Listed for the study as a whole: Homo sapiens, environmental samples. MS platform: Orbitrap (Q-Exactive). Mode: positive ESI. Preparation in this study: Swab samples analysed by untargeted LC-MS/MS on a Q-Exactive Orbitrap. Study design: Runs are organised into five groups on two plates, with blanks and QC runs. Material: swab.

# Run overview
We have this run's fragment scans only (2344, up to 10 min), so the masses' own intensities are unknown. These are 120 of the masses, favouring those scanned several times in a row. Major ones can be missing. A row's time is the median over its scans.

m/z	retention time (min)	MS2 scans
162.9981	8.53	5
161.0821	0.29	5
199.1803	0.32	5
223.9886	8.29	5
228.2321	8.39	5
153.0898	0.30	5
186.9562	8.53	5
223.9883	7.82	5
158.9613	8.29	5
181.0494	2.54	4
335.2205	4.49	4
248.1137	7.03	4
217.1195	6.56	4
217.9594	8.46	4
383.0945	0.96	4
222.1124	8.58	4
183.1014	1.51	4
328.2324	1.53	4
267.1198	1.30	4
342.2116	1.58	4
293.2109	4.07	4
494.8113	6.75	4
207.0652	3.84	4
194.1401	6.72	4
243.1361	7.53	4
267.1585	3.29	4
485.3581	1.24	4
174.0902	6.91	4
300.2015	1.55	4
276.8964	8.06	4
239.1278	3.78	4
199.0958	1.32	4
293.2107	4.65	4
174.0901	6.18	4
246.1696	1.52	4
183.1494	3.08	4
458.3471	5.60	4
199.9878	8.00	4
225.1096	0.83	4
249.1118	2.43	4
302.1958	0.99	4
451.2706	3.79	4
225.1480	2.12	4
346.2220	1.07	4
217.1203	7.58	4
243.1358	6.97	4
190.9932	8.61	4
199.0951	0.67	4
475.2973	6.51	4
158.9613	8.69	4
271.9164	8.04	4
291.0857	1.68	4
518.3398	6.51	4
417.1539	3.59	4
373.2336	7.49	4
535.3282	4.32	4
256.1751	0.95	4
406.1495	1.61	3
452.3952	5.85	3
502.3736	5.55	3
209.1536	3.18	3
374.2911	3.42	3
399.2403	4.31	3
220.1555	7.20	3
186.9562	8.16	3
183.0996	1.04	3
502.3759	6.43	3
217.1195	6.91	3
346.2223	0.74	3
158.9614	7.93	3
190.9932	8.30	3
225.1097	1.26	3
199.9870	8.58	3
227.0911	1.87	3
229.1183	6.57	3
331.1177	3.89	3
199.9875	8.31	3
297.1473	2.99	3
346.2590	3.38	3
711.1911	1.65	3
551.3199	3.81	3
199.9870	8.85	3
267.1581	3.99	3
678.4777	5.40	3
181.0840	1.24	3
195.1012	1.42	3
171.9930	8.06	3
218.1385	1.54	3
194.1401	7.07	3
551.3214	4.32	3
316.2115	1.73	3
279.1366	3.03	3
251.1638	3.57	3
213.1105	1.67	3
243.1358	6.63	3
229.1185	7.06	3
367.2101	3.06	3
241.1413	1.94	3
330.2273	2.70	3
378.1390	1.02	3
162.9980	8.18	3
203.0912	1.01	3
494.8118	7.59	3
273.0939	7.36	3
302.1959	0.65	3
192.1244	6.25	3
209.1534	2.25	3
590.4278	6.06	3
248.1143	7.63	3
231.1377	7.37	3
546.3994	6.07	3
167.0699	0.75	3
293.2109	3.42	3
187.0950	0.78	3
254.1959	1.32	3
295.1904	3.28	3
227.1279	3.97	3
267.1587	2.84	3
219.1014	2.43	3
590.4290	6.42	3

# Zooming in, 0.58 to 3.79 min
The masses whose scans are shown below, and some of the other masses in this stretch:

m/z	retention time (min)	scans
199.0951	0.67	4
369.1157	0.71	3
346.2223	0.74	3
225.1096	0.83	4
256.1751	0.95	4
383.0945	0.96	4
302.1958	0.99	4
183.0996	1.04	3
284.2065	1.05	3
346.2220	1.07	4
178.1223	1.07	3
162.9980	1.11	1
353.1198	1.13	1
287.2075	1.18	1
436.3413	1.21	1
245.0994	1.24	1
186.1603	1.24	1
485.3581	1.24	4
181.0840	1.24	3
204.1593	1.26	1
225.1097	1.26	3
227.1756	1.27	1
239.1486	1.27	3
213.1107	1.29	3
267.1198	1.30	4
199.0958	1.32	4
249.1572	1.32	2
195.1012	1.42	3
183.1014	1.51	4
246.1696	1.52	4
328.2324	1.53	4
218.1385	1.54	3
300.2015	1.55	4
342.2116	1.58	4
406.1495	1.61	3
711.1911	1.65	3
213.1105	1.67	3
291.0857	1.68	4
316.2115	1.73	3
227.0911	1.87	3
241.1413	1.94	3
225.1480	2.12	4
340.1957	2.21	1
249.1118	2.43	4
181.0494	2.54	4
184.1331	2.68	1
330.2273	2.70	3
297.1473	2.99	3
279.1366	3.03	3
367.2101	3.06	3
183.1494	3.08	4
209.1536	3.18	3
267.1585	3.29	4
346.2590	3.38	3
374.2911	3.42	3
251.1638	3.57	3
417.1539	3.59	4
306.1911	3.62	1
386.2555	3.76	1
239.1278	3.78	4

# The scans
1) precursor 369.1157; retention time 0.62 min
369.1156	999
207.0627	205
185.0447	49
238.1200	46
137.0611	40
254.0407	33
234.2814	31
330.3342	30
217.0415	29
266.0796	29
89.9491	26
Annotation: The ion is C15H22NaO9+.
Assigned peaks:
  185.0447: C8H9O5+
  207.0627: C9H12NaO4+
  238.1200: C13H18O4+•
  254.0407: C9H11NaO7+•
  266.0796: C13H14O6+•
  369.1156: C15H22NaO9+ (precursor)

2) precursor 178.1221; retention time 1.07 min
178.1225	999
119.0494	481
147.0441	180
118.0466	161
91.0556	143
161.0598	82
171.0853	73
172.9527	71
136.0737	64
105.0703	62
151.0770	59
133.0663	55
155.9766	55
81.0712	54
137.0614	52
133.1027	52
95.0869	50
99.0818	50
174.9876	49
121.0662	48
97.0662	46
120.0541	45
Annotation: Tentative composition C11H16NO+.

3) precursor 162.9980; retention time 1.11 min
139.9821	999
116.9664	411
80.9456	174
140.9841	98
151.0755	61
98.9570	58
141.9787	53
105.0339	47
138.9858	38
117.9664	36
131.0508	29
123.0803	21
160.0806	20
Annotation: Reads as inorganic or metal-containing ion.

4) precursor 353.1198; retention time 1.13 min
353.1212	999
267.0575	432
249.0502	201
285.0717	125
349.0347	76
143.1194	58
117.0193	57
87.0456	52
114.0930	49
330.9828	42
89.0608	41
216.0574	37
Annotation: Tentative composition C15H22NaO8+. A better scan would help confirm this.

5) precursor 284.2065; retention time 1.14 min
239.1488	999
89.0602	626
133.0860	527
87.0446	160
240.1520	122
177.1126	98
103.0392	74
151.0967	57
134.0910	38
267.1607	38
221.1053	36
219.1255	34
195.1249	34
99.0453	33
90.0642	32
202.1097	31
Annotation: [M+NH4]+ of C12H26O6; best candidate, uncertain: 3,6,9,12,15-Pentaoxaheptadecan-1-ol, CCOCCOCCOCCOCCOCCO.
Assigned peaks:
  87.0446: C4H7O2+
  89.0602: C4H9O2+
  103.0392: C4H7O3+
  133.0860: C6H13O3+
  151.0967: C6H15O4+
  239.1488: C10H23O6+
Ranked candidates for C12H26O6 [M+NH4]+:
  0.54 3,6,9,12,15-Pentaoxaheptadecan-1-ol, CCOCCOCCOCCOCCOCCO
  0.46 not listed

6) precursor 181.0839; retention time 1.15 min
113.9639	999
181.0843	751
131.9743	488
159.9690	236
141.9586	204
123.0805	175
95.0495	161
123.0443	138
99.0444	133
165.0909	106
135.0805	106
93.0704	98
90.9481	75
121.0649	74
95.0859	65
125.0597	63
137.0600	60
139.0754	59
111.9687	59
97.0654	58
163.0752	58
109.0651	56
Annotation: Tentative composition C8H14NaO3+. This ion alone may not settle the call. Some main peaks are unassigned, so the spectrum may be mixed.

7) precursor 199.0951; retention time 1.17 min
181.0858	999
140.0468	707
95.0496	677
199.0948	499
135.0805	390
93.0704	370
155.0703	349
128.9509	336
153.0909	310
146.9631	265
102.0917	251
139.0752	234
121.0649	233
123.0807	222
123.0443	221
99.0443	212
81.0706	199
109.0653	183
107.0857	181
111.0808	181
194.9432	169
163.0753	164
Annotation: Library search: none. No confident formula. Neutral losses: H2O to 181.0858, 2 H2O to 163.0753, CH2O2 to 153.0909, C2H4O2 to 139.0752. Small ions: 155.0703 C8H11O3+, 123.0443 C7H7O2+, 121.0649 C8H9O+, 111.0808 C7H11O+, 109.0653 C7H9O+, 107.0857 C8H11+, 99.0443 C5H7O2+, 95.0496 C6H7O+, 93.0704 C7H9+.

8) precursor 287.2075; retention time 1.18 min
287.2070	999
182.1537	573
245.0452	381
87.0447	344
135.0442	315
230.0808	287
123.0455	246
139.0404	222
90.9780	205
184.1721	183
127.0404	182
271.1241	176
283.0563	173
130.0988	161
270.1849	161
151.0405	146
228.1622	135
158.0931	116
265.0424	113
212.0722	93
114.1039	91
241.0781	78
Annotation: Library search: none. No confident formula. Small ions: 87.0447 C4H7O2+.

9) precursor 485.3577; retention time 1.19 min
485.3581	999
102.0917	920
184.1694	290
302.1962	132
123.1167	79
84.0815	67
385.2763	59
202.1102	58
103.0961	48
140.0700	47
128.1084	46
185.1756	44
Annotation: [M+H]+ of C26H48N2O6, probably CC1(C)CC(OC(=O)CCC(=O)OC2CC(C)(C)N(CCO)C(C)(C)C2)CC(C)(C)N1CCO. Class: Piperidines.
Assigned peaks:
  84.0815: C5H10N+ tetrahydropyridinium (piperidine type)
  102.0917: C5H12NO+
  123.1167: C9H15+
  140.0700: C7H10NO2+
  184.1694: C11H22NO+
  302.1962: C15H28NO5+
  485.3581: C26H49N2O6+ (precursor)
Ranked candidates for C26H48N2O6 [M+H]+:
  0.71 CC1(C)CC(OC(=O)CCC(=O)OC2CC(C)(C)N(CCO)C(C)(C)C2)CC(C)(C)N1CCO
  0.04 CCON1C(C)(C)CC(OC(=O)CCC(=O)OC2CC(C)(C)N(OCC)C(C)(C)C2)CC1(C)C
  0.25 not listed

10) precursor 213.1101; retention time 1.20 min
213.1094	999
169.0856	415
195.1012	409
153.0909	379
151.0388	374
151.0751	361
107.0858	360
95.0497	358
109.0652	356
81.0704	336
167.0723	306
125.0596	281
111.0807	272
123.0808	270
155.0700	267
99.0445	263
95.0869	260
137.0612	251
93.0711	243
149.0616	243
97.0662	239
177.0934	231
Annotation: Tentative composition C9H18NaO4+. The call may need more than this one scan.

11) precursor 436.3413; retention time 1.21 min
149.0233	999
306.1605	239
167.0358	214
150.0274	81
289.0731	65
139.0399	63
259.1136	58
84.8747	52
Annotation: Tentative composition C26H46NO4+. A better scan would help confirm this.
Assigned peaks:
  139.0399: C7H7O3+
  149.0233: C8H5O3+
Ranked candidates for C26H42O4 [M+NH4]+:
  0.16 Dinonyl phthalate, CCCCCCCCCOC(=O)c1ccccc1C(=O)OCCCCCCCCC
  0.06 2-octadecoxycarbonylbenzoic acid, CCCCCCCCCCCCCCCCCCOC(=O)c1ccccc1C(=O)O
  0.04 2-(16-methylheptadecan-7-yloxycarbonyl)benzoic acid, CCCCCCC(CCCCCCCCC(C)C)OC(=O)c1ccccc1C(=O)O
  0.04 Octyl decyl phthalate, CCCCCCCCCCOC(=O)c1ccccc1C(=O)OCCCCCCCC
  0.03 2-(11-methylheptadecoxycarbonyl)benzoic acid, CCCCCCC(C)CCCCCCCCCCOC(=O)c1ccccc1C(=O)O
  0.67 not listed

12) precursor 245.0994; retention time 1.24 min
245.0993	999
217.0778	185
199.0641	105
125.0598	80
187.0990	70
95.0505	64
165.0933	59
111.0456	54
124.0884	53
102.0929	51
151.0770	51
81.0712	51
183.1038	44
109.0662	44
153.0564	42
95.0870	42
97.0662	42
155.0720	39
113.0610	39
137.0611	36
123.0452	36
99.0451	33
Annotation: The ion is C9H18NaO6+. This ion alone may not settle the call.

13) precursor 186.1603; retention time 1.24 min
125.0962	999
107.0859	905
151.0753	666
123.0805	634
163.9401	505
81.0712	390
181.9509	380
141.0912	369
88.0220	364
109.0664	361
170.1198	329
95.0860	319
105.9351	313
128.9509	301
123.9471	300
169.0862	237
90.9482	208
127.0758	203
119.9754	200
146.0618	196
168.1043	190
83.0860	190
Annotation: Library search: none. No confident formula. Small ions: 95.0860 C7H11+, 83.0860 C6H11+.

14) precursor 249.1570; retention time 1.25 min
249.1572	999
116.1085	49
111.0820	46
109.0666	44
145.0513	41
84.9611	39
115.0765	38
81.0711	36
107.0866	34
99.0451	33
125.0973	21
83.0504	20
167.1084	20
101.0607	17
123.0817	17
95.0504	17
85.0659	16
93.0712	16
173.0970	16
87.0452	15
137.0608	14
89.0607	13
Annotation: The ion is C12H22N2NaO2+. A better scan would help confirm this.

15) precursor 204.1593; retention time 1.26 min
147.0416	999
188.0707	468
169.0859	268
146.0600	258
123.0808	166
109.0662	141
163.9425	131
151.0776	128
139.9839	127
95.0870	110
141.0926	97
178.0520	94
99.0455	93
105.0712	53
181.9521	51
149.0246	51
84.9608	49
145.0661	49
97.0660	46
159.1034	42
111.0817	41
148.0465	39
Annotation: Tentative composition C10H22NO3+. A better scan would help confirm this. Some main peaks are unassigned, so the spectrum may be mixed.

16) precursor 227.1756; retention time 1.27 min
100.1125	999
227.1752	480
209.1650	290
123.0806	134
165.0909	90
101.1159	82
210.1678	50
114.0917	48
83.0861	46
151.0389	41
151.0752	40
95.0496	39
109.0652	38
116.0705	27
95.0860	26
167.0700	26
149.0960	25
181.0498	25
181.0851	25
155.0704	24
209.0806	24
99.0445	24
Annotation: C12H23N2O2+; most likely C12H22N2O2 as [M+H]+. No structure assigned.
Assigned peaks:
  83.0861: C6H11+
  100.1125: C6H14N+
  114.0917: C6H12NO+
  209.1650: C12H21N2O+
  227.1752: C12H23N2O2+ (precursor)
Ranked candidates for C12H22N2O2 [M+H]+:
  0.43 1,8-diazacyclotetradecane-2,7-dione, O=C1CCCCC(=O)NCCCCCCN1
  0.57 not listed

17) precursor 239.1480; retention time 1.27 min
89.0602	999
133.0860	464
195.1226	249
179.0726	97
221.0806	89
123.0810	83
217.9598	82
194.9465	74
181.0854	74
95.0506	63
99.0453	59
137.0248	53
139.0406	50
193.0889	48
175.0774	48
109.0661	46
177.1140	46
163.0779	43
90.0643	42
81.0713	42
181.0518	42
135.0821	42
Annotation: [M+H]+ of C10H22O6; a weak lead is pentaethylene glycol, OCCOCCOCCOCCOCCO or something close to it. A better scan would help confirm this.
Assigned peaks:
  89.0602: C4H9O2+
  133.0860: C6H13O3+
  195.1226: C8H19O5+
Ranked candidates for C10H22O6 [M+H]+:
  0.46 pentaethylene glycol, OCCOCCOCCOCCOCCO
  0.54 not listed

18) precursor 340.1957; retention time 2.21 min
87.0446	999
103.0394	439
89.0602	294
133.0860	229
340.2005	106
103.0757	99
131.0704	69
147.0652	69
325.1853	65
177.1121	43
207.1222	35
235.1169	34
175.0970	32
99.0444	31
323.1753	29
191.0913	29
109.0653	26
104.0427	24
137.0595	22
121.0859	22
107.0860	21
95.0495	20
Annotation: C14H30NO8+; most likely C14H26O8 as [M+NH4]+. No structure assigned.
Assigned peaks:
  87.0446: C4H7O2+
  89.0602: C4H9O2+
  103.0394: C4H7O3+
  103.0757: C5H11O2+
  131.0704: C6H11O3+
  133.0860: C6H13O3+
  147.0652: C6H11O4+
  177.1121: C8H17O4+
  340.2005: C14H30NO8+ (precursor)
Ranked candidates for C14H26O8 [M+NH4]+:
  0.35 1,4,7,10,13,16,19-heptaoxacyclohenicosan-2-one, O=C1COCCOCCOCCOCCOCCOCCO1
  0.65 not listed

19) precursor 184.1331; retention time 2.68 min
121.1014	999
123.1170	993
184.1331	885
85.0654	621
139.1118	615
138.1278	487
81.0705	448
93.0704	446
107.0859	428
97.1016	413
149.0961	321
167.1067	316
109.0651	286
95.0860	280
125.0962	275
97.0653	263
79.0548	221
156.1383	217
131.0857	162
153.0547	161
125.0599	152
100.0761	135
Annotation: The ion is C10H18NO2+.
Assigned peaks:
  79.0548: C6H7+
  81.0705: C6H9+
  85.0654: C5H9O+
  93.0704: C7H9+
  95.0860: C7H11+
  97.0653: C6H9O+
  97.1016: C7H13+
  100.0761: C5H10NO+
  107.0859: C8H11+
  109.0651: C7H9O+
  121.1014: C9H13+
  123.1170: C9H15+
  125.0599: C7H9O2+
  131.0857: C10H11+
  138.1278: C9H16N+
  139.1118: C9H15O+
  149.0961: C10H13O+
  156.1383: C9H18NO+
  167.1067: C10H15O2+
  184.1331: C10H18NO2+ (precursor)

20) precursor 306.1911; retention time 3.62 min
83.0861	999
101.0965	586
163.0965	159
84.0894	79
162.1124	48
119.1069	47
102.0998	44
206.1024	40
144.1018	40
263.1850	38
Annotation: The ion is C14H28NO6+.
Assigned peaks:
  83.0861: C6H11+
  101.0965: C6H13O+
  119.1069: C6H15O2+
  162.1124: C7H16NO3+
  163.0965: C7H15O4+
  206.1024: C8H16NO5+

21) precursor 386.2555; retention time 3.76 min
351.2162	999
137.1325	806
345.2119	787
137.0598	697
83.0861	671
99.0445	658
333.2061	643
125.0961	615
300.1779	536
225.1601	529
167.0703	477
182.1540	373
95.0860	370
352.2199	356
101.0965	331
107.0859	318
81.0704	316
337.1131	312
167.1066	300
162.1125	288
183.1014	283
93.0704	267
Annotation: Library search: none. No confident formula. Small ions: 162.1125 C7H16NO3+, 137.1325 C10H17+, 107.0859 C8H11+, 101.0965 C6H13O+, 99.0445 C5H7O2+, 95.0860 C7H11+, 93.0704 C7H9+, 83.0861 C6H11+, 81.0704 C6H9+.

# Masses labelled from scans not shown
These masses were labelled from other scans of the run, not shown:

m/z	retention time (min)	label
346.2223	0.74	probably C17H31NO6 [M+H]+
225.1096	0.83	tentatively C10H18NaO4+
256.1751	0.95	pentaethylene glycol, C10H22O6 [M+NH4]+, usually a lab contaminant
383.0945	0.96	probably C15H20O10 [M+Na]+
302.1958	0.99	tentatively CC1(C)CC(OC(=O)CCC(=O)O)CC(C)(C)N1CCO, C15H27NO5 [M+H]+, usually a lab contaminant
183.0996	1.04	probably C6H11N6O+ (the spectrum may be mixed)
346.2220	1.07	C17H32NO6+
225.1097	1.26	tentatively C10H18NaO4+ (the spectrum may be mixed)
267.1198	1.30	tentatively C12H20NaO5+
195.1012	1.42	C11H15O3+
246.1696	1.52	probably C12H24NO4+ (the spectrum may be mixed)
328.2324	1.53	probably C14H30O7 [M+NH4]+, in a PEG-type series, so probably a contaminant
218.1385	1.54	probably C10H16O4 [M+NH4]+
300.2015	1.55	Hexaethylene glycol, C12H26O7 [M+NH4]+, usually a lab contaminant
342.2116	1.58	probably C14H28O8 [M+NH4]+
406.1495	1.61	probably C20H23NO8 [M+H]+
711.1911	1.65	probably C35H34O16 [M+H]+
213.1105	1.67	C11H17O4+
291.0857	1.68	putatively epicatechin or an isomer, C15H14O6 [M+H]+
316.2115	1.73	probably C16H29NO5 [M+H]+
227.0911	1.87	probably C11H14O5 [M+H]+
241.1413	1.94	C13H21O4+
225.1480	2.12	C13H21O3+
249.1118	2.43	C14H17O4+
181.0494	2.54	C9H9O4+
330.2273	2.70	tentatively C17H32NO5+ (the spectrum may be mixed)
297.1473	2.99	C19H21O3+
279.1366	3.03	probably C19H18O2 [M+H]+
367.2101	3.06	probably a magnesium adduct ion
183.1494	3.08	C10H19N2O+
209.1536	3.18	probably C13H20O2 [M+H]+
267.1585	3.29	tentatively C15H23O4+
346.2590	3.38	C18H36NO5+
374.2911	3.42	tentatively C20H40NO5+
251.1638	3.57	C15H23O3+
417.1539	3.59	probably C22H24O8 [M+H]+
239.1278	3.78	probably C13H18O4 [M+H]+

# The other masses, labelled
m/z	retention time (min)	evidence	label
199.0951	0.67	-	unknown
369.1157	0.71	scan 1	C15H22NaO9+
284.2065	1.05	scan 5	tentatively 3,6,9,12,15-Pentaoxaheptadecan-1-ol, C12H26O6 [M+NH4]+, usually a lab contaminant
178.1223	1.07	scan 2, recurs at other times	tentatively C11H16NO+ (perhaps background, or a peak's tail)
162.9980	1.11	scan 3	probably an inorganic or metal-containing ion
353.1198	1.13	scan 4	tentatively C15H22NaO8+
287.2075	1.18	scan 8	unknown
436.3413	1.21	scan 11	tentatively C26H46NO4+
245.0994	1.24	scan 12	probably C9H18NaO6+
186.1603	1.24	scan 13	unknown
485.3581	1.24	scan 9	likely CC1(C)CC(OC(=O)CCC(=O)OC2CC(C)(C)N(CCO)C(C)(C)C2)CC(C)(C)N1CCO, C26H48N2O6 [M+H]+, usually a lab contaminant
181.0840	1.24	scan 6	tentatively C8H14NaO3+ (the spectrum may be mixed)
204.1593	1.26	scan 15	tentatively C10H22NO3+ (the spectrum may be mixed)
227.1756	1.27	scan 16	probably C12H22N2O2 [M+H]+
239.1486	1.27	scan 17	tentatively pentaethylene glycol or an isomer, C10H22O6 [M+H]+, usually a lab contaminant
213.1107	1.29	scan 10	tentatively C9H18NaO4+
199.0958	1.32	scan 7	unknown
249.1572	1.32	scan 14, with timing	probably [M+Na]+ of the molecule that gives 227.1756 (C12H22N2O2)
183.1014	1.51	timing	probably [M+H-H2O]+ of the molecule that gives 218.1385 (C10H16O4)
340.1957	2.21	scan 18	probably C14H26O8 [M+NH4]+
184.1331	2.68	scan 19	C10H18NO2+
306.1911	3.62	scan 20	C14H28NO6+
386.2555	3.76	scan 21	unknown

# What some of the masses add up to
- At 1.27 min, 2 masses probably come from one molecule, C12H22N2O2: 227.1756 [M+H]+ and 249.1572 [M+Na]+.
- At 1.54 min, 2 masses probably come from one molecule, C10H16O4: 218.1385 [M+NH4]+ and 183.1014 [M+H-H2O]+.